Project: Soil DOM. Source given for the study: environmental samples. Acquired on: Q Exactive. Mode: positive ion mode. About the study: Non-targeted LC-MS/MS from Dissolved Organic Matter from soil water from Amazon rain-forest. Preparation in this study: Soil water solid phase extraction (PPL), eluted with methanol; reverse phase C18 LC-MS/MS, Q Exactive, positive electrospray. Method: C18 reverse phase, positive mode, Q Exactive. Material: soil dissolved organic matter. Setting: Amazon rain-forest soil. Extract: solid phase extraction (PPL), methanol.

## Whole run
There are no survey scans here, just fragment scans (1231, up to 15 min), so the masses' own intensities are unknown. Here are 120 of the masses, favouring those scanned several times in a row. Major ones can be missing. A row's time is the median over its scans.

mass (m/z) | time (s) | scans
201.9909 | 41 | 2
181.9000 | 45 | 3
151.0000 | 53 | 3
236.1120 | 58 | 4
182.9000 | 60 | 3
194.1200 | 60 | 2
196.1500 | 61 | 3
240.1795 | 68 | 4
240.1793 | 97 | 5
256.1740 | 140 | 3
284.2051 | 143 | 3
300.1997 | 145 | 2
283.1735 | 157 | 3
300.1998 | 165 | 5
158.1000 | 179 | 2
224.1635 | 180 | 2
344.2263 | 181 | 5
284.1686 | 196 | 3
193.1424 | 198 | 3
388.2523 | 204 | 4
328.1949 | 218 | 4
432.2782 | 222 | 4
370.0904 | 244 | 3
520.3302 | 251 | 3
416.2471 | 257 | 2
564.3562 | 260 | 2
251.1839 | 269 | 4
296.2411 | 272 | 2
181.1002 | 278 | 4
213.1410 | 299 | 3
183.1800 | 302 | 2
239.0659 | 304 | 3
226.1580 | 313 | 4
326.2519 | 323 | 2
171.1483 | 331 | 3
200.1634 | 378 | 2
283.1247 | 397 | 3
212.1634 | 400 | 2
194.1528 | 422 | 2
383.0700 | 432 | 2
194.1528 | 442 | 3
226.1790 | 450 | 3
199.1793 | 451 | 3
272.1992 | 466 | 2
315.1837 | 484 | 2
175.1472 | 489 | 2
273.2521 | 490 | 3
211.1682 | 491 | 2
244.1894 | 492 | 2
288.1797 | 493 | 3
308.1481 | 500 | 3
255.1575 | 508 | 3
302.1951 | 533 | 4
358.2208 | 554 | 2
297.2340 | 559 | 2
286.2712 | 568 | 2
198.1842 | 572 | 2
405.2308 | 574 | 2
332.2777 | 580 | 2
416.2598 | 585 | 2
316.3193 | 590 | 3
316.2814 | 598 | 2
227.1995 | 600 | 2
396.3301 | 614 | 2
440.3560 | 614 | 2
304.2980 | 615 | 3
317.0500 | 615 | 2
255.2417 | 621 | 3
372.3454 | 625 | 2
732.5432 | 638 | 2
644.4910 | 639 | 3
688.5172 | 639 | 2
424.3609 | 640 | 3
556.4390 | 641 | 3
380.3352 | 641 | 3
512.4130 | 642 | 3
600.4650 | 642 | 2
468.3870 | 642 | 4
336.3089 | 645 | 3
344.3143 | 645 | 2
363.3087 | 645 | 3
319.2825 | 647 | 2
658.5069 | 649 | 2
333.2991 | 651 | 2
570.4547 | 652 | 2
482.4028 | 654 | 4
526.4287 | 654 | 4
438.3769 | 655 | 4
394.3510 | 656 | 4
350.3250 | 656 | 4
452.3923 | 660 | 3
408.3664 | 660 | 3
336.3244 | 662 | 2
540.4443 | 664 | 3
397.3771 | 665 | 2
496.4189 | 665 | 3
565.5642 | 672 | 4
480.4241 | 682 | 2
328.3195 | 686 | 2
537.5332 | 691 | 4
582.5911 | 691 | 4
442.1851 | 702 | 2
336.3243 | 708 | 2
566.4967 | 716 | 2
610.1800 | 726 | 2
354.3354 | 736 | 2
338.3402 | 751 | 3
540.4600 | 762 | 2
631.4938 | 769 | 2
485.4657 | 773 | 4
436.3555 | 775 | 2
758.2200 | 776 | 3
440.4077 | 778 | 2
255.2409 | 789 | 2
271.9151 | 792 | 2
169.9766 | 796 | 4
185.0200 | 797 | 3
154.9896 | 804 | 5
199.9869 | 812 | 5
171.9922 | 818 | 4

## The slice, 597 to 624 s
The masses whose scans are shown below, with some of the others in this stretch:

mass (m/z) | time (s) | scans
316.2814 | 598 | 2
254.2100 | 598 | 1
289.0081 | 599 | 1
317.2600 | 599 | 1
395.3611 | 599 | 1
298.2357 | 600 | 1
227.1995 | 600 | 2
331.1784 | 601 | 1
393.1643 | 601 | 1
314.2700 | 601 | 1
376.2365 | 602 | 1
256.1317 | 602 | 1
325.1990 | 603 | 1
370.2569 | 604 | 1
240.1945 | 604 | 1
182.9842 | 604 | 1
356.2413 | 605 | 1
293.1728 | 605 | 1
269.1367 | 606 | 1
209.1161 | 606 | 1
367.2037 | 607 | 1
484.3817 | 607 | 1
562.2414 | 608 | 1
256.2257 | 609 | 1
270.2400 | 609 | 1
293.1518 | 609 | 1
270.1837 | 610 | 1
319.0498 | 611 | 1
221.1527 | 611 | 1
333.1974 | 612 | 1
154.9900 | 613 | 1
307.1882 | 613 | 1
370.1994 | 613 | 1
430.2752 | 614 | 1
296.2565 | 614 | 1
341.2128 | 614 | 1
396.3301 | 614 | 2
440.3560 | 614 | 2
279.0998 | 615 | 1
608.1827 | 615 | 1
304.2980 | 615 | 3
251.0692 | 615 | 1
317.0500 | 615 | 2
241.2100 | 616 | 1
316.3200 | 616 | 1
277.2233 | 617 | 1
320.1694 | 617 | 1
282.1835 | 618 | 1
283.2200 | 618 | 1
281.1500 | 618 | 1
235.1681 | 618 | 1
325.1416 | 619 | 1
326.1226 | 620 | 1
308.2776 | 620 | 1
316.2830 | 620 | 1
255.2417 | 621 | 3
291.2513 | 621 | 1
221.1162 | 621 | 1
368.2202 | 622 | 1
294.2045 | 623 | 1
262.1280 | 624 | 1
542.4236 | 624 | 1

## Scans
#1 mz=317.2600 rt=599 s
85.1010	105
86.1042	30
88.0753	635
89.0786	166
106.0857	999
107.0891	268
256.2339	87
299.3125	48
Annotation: Low-mass fragments fit 106.0857 C4H12NO2+, 88.0753 C4H10NO+, 85.1010 C6H13+.

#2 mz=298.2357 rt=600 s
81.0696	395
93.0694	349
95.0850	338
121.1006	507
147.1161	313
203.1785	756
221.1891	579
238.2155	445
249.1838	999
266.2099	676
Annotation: Ion formula C17H32NO3+; adduct and structure open.
Assigned peaks: 266.2099: C16H28NO2+ (loss of CH4O); 249.1838: C16H25O2+; 238.2155: C15H28NO+ (loss of C2H4O2); 221.1891: C15H25O+ (loss of C2H7NO2); 203.1785: C15H23+; 147.1161: C11H15+; 121.1006: C9H13+; 95.0850: C7H11+; 93.0694: C7H9+; 81.0696: C6H9+

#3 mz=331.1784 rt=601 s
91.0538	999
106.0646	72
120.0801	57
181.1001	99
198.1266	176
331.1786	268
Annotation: Likely formula C22H22N2O ([M+H]+, ion C22H23N2O+).
Assigned peaks: 331.1786: C22H23N2O+ precursor; 198.1266: C14H16N+; 181.1001: C14H13+; 120.0801: C8H10N+; 106.0646: C7H8N+; 91.0538: C7H7+

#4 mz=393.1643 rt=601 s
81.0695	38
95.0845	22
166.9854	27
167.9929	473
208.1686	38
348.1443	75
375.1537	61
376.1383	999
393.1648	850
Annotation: Likely formula C20H28N2O2S2 ([M+H]+, ion C20H29N2O2S2+).
Assigned peaks: 393.1648: C20H29N2O2S2+ precursor; 376.1383: C20H26NO2S2+ (loss of NH3); 375.1537: C20H27N2OS2+ (loss of H2O); 348.1443: C19H26NOS2+ (loss of CH3NO); 167.9929: C7H6NS2+

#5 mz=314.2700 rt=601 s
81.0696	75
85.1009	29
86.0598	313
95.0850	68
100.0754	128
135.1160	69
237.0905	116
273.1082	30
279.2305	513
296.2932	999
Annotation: Low-mass fragments fit 100.0754 C5H10NO+, 95.0850 C7H11+, 86.0598 C4H8NO+, 81.0696 C6H9+.

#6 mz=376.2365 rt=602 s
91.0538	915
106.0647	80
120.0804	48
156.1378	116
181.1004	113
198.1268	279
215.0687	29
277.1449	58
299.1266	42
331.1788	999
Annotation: Tentative composition C24H30N3O+.
Assigned peaks: 331.1788: C22H23N2O+ (loss of C2H7N); 198.1268: C14H16N+; 181.1004: C14H13+; 156.1378: C9H18NO+; 120.0804: C8H10N+; 106.0647: C7H8N+; 91.0538: C7H7+

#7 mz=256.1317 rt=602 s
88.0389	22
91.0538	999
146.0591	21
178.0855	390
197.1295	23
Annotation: Likely formula C16H17NO2 ([M+H]+, ion C16H18NO2+).
Assigned peaks: 178.0855: C10H12NO2+ (loss of C6H6); 91.0538: C7H7+

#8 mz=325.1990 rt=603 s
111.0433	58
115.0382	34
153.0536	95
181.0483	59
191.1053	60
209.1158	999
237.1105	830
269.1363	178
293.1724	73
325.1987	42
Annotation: Likely formula C18H28O5 ([M+H]+, ion C18H29O5+).
Assigned peaks: 325.1987: C18H29O5+ precursor; 293.1724: C17H25O4+ (loss of CH4O); 269.1363: C14H21O5+ (loss of C4H8); 237.1105: C13H17O4+ (loss of C5H12O); 209.1158: C12H17O3+; 191.1053: C12H15O2+; 181.0483: C9H9O4+; 153.0536: C8H9O3+; 111.0433: C6H7O2+

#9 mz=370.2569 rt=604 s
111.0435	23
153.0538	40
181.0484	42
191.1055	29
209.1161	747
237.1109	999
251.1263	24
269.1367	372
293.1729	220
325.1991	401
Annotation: Tentative composition C20H36NO5+.
Assigned peaks: 325.1991: C18H29O5+ (loss of C2H7N); 293.1729: C17H25O4+; 269.1367: C14H21O5+; 209.1161: C12H17O3+; 181.0484: C9H9O4+

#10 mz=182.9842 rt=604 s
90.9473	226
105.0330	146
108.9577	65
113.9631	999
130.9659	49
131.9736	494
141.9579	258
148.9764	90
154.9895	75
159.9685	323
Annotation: Likely iron adduct ion: FeC5H7N2O2+.

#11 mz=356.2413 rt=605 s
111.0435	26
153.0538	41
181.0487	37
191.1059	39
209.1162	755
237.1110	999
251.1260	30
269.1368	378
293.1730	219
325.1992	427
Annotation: Tentative composition C19H34NO5+. This ion alone may not settle the call.
Assigned peaks: 325.1992: C18H29O5+ (loss of CH5N); 293.1730: C17H25O4+; 269.1368: C14H21O5+ (loss of C5H13N); 209.1162: C12H17O3+; 153.0538: C8H9O3+

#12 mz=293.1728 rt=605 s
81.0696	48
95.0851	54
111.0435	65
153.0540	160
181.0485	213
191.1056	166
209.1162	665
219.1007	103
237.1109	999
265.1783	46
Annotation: Ion formula C17H25O4+; adduct and structure open.
Assigned peaks: 265.1783: C16H25O3+ (loss of CO); 237.1109: C13H17O4+ (loss of C4H8); 219.1007: C13H15O3+ (loss of C4H10O); 209.1162: C12H17O3+ (loss of C5H8O); 191.1056: C12H15O2+; 181.0485: C9H9O4+; 153.0540: C8H9O3+; 111.0435: C6H7O2+; 95.0851: C7H11+; 81.0696: C6H9+

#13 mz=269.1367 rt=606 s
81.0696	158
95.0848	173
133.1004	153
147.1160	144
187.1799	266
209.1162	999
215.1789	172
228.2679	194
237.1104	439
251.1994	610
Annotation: Likely formula C14H20O5 ([M+H]+, ion C14H21O5+).
Assigned peaks: 237.1104: C13H17O4+ (loss of CH4O); 209.1162: C12H17O3+ (loss of C2H4O2); 147.1160: C11H15+; 133.1004: C10H13+; 95.0848: C7H11+; 81.0696: C6H9+

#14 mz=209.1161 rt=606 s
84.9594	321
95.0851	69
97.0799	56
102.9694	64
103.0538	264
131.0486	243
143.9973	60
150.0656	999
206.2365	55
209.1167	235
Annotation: Ion formula C12H17O3+; adduct and structure open. A better scan would help confirm this.

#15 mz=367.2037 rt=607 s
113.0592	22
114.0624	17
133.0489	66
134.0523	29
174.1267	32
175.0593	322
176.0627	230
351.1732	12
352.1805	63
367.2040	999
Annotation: Low-mass fragments fit 174.1267 C12H16N+, 113.0592 C6H9O2+.

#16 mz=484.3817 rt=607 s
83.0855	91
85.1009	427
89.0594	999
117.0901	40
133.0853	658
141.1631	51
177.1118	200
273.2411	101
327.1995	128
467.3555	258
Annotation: Tentatively CCCCCCCCCCOCCOCCOCCOCCOCCOCCOCCO or a related isomer (C24H50O8, [M+NH4]+).
Assigned peaks: 467.3555: C24H51O8+ (loss of NH3); 327.1995: C14H31O8+; 177.1118: C8H17O4+; 141.1631: C10H21+; 133.0853: C6H13O3+; 89.0594: C4H9O2+; 85.1009: C6H13+; 83.0855: C6H11+

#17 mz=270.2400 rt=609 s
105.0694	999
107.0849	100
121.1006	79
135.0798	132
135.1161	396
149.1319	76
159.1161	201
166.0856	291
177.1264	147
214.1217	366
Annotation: Tentative composition C16H32NO2+.
Assigned peaks: 135.1161: C10H15+; 135.0798: C9H11O+; 121.1006: C9H13+; 107.0849: C8H11+; 105.0694: C8H9+

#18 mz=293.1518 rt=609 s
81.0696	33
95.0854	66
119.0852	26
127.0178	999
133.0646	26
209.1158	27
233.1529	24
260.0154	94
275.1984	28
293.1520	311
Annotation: Low-mass fragments fit 95.0854 C7H11+. Formula candidates: C20H21O2+, score 0.73; C12H25N2O4S+, score 0.27.

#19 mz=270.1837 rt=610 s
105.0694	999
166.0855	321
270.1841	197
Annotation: Tentative composition C18H24NO+.
Assigned peaks: 270.1841: C18H24NO+ precursor; 105.0694: C8H9+

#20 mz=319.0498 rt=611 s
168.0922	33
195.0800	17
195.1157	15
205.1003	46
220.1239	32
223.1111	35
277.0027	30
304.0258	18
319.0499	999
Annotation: Likely calcium adduct ion: CaC14H16N2O2Cl+.

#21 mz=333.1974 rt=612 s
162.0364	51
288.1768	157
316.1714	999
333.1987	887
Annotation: Likely formula C19H28N2OS ([M+H]+, ion C19H29N2OS+).
Assigned peaks: 333.1987: C19H29N2OS+ precursor; 316.1714: C19H26NOS+ (loss of NH3); 288.1768: C18H26NS+ (loss of CH3NO); 162.0364: C9H8NS+
Chance of each structure for C19H28N2OS [M+H]+: CC(N)c1nc(-c2cc(C(C)(C)C)c(O)c(C(C)(C)C)c2)cs1 11%; none of these 89%

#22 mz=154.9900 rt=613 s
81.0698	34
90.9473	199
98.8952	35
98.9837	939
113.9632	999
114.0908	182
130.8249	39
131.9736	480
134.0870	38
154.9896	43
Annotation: Reads as inorganic or metal-containing ion.

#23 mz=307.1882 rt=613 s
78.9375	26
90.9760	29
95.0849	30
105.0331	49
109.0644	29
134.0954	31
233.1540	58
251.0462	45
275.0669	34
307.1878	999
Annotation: Tentative composition C18H27O4+. A better scan would help confirm this.

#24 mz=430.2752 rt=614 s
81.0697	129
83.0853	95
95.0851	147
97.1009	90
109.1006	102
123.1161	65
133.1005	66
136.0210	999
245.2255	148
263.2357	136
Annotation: Precursor ion composition C26H40NO2S+; no structure assigned.
Assigned peaks: 263.2357: C18H31O+; 245.2255: C18H29+; 136.0210: C7H6NS+; 133.1005: C10H13+; 123.1161: C9H15+; 109.1006: C8H13+; 97.1009: C7H13+; 95.0851: C7H11+; 83.0853: C6H11+; 81.0697: C6H9+

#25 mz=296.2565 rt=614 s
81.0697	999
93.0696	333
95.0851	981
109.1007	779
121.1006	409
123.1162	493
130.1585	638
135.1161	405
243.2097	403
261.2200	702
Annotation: Ion formula C18H34NO2+; adduct and structure open.
Assigned peaks: 261.2200: C18H29O+ (loss of H2O + NH3); 243.2097: C18H27+ (loss of 2 H2O + NH3); 135.1161: C10H15+; 123.1162: C9H15+; 121.1006: C9H13+; 109.1007: C8H13+; 95.0851: C7H11+; 93.0696: C7H9+; 81.0697: C6H9+

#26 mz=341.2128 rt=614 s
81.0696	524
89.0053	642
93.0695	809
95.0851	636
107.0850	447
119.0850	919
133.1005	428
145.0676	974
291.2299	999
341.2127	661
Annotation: Tentative composition C19H33O3S+.
Assigned peaks: 341.2127: C19H33O3S+ precursor; 291.2299: C19H31O2+ (loss of H2OS); 145.0676: C7H13OS+; 133.1005: C10H13+; 119.0850: C9H11+; 107.0850: C8H11+; 95.0851: C7H11+; 93.0695: C7H9+; 89.0053: C3H5OS+; 81.0696: C6H9+

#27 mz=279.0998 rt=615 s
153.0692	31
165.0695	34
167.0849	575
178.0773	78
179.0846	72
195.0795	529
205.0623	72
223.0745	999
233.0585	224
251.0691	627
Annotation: Likely formula C18H14O3 ([M+H]+, ion C18H15O3+).
Assigned peaks: 251.0691: C16H11O3+ (loss of C2H4); 233.0585: C16H9O2+ (loss of C2H6O); 223.0745: C15H11O2+ (loss of C3H4O); 195.0795: C14H11O+ (loss of C4H4O2); 179.0846: C14H11+; 167.0849: C13H11+
Chance of each structure for C18H14O3 [M+H]+: 2-ethoxy-3-phenylnaphthalene-1,4-dione, CCOC1=C(c2ccccc2)C(=O)c2ccccc2C1=O 34%; 2-ethoxy-6-phenylnaphthalene-1,4-dione, CCOC1=CC(=O)c2cc(-c3ccccc3)ccc2C1=O 12%; 2-(4-ethoxyphenyl)naphthalene-1,4-dione, CCOc1ccc(C2=CC(=O)c3ccccc3C2=O)cc1 5%; 2-ethoxy-5-phenylnaphthalene-1,4-dione, CCOC1=CC(=O)c2c(cccc2-c2ccccc2)C1=O 3%; none of these 46%

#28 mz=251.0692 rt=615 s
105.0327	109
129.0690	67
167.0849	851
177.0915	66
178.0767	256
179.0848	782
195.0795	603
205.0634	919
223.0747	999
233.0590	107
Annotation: Ion formula C16H11O3+; adduct and structure open.
Assigned peaks: 233.0590: C16H9O2+ (loss of H2O); 223.0747: C15H11O2+ (loss of CO); 205.0634: C15H9O+ (loss of CH2O2); 195.0795: C14H11O+ (loss of C2O2); 179.0848: C14H11+ (loss of C2O3); 178.0767: C14H10+•; 167.0849: C13H11+ (loss of C3O3); 105.0327: C7H5O+

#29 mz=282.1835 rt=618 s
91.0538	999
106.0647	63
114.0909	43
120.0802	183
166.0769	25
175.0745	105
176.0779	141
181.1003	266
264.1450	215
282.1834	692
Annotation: Likely formula C19H23NO ([M+H]+, ion C19H24NO+).
Assigned peaks: 282.1834: C19H24NO+ precursor; 181.1003: C14H13+; 120.0802: C8H10N+; 114.0909: C6H12NO+; 106.0647: C7H8N+; 91.0538: C7H7+

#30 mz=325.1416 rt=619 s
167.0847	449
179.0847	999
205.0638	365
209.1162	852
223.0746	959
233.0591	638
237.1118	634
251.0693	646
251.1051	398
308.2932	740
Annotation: Ion formula C20H21O4+; adduct and structure open.
Assigned peaks: 251.1051: C17H15O2+ (loss of C3H6O2); 251.0693: C16H11O3+ (loss of C4H10O); 237.1118: C13H17O4+ (loss of C7H4); 223.0746: C15H11O2+; 209.1162: C12H17O3+; 205.0638: C15H9O+; 179.0847: C14H11+; 167.0847: C13H11+

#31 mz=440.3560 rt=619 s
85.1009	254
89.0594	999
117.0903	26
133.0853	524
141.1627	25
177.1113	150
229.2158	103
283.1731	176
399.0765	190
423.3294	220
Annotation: Likely formula C22H46O7 ([M+NH4]+, ion C22H50NO7+). Likely class: Organooxygen compounds.
Assigned peaks: 423.3294: C22H47O7+ (loss of NH3); 283.1731: C12H27O7+; 229.2158: C14H29O2+; 177.1113: C8H17O4+; 133.0853: C6H13O3+; 89.0594: C4H9O2+; 85.1009: C6H13+
Chance of each structure for C22H46O7 [M+NH4]+: CCCCCCCCCCOCCOCCOCCOCCOCCOCCO 45%; CC(C)CCCCCCCOCCOCCOCCOCCOCCOCCO 6%; none of these 49%

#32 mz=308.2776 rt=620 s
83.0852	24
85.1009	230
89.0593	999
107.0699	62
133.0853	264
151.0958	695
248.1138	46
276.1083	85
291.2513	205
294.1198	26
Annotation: Tentatively 2-[2-(2-decoxyethoxy)ethoxy]ethanol, CCCCCCCCCCOCCOCCOCCO or a related isomer (C16H34O4, [M+NH4]+).
Assigned peaks: 291.2513: C16H35O4+ (loss of NH3); 151.0958: C6H15O4+; 107.0699: C4H11O3+; 85.1009: C6H13+

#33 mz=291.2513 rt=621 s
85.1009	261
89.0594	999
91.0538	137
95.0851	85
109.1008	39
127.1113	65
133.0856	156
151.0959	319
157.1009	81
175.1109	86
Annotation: Elutes with scan 32, and together they fit one molecule, C16H34O4, as [M+NH4]+ there and [M+H]+ here. So this ion is probably C16H35O4+.
Assigned peaks: 151.0959: C6H15O4+; 127.1113: C8H15O+; 95.0851: C7H11+; 91.0538: C7H7+; 85.1009: C6H13+

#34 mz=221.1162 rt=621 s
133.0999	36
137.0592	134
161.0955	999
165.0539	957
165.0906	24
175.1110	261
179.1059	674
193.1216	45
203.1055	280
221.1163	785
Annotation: Ion formula C13H17O3+; adduct and structure open.
Assigned peaks: 221.1163: C13H17O3+ precursor; 203.1055: C13H15O2+ (loss of H2O); 193.1216: C12H17O2+ (loss of CO); 179.1059: C11H15O2+ (loss of C2H2O); 175.1110: C12H15O+ (loss of CH2O2); 165.0539: C9H9O3+ (loss of C4H8); 161.0955: C11H13O+ (loss of C2H4O2); 137.0592: C8H9O2+ (loss of C5H8O)

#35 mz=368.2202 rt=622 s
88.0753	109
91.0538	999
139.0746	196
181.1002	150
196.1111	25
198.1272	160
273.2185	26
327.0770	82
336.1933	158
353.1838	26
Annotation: Ion formula C23H30NO3+; adduct and structure open.
Assigned peaks: 336.1933: C22H26NO2+ (loss of CH4O); 198.1272: C14H16N+; 181.1002: C14H13+; 139.0746: C8H11O2+; 91.0538: C7H7+; 88.0753: C4H10NO+

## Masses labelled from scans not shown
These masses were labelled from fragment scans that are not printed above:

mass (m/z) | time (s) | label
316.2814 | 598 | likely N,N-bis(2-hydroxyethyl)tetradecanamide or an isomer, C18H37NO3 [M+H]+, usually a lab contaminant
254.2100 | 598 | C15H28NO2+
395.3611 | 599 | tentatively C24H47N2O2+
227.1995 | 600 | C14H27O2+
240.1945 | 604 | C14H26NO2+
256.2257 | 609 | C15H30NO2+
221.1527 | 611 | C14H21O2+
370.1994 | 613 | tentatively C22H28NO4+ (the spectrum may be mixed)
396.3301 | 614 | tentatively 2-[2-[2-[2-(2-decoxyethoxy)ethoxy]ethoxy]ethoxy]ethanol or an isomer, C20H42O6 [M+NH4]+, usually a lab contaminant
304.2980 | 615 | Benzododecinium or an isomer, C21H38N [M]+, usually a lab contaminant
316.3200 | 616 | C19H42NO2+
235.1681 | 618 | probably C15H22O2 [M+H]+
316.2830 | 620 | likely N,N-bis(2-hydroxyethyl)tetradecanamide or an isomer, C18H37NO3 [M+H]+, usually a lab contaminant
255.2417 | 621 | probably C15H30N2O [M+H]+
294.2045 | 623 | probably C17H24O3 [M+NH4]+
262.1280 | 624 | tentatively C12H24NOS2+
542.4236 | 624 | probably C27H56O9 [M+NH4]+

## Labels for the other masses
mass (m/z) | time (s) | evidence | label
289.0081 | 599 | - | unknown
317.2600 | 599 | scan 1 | unknown
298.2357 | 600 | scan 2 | C17H32NO3+
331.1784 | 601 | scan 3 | probably C22H22N2O [M+H]+
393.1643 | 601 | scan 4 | probably C20H28N2O2S2 [M+H]+
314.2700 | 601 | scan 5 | unknown
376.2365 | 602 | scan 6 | tentatively C24H30N3O+
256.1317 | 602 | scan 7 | probably C16H17NO2 [M+H]+
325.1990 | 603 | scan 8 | probably C18H28O5 [M+H]+
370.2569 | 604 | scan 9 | tentatively C20H36NO5+
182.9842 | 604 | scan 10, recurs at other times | probably an iron adduct ion (perhaps background, or a peak's tail)
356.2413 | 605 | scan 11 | tentatively C19H34NO5+
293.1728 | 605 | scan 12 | C17H25O4+
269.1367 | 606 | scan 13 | probably C14H20O5 [M+H]+
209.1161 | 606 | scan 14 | probably C12H17O3+
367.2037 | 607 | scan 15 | unknown
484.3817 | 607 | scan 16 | tentatively CCCCCCCCCCOCCOCCOCCOCCOCCOCCOCCO or an isomer, C24H50O8 [M+NH4]+, usually a lab contaminant
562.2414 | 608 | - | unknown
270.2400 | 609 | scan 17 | tentatively C16H32NO2+
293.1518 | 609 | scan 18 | unknown
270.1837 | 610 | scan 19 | tentatively C18H24NO+
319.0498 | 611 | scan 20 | probably a calcium adduct ion
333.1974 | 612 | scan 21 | probably C19H28N2OS [M+H]+
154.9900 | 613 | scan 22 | probably an inorganic or metal-containing ion
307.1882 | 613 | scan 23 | tentatively C18H27O4+
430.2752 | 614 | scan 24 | C26H40NO2S+
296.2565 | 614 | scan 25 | C18H34NO2+
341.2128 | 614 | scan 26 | tentatively C19H33O3S+
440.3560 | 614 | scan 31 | probably C22H46O7 [M+NH4]+
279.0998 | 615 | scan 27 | probably C18H14O3 [M+H]+
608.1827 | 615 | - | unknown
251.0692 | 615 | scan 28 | C16H11O3+
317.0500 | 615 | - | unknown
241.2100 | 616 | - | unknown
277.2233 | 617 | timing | probably [M+Na]+ of the molecule that gives 255.2417 (C15H30N2O)
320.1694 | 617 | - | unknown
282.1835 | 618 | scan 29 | probably C19H23NO [M+H]+
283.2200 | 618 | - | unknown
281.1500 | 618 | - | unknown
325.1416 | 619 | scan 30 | C20H21O4+
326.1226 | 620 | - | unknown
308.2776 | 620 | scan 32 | tentatively 2-[2-(2-decoxyethoxy)ethoxy]ethanol or an isomer, C16H34O4 [M+NH4]+, usually a lab contaminant
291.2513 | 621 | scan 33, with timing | probably [M+H]+ of the molecule that gives 308.2776 (tentatively 2-[2-(2-decoxyethoxy)ethoxy]ethanol or an isomer), usually a lab contaminant
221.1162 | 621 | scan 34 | C13H17O3+
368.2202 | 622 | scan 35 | C23H30NO3+

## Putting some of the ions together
- At 620 s, 2 masses probably come from one molecule, tentatively 2-[2-(2-decoxyethoxy)ethoxy]ethanol or an isomer (C16H34O4), usually a lab contaminant: 308.2776 [M+NH4]+ and 291.2513 [M+H]+.
- At 621 s, 2 masses probably come from one molecule, C15H30N2O: 255.2417 [M+H]+ and 277.2233 [M+Na]+.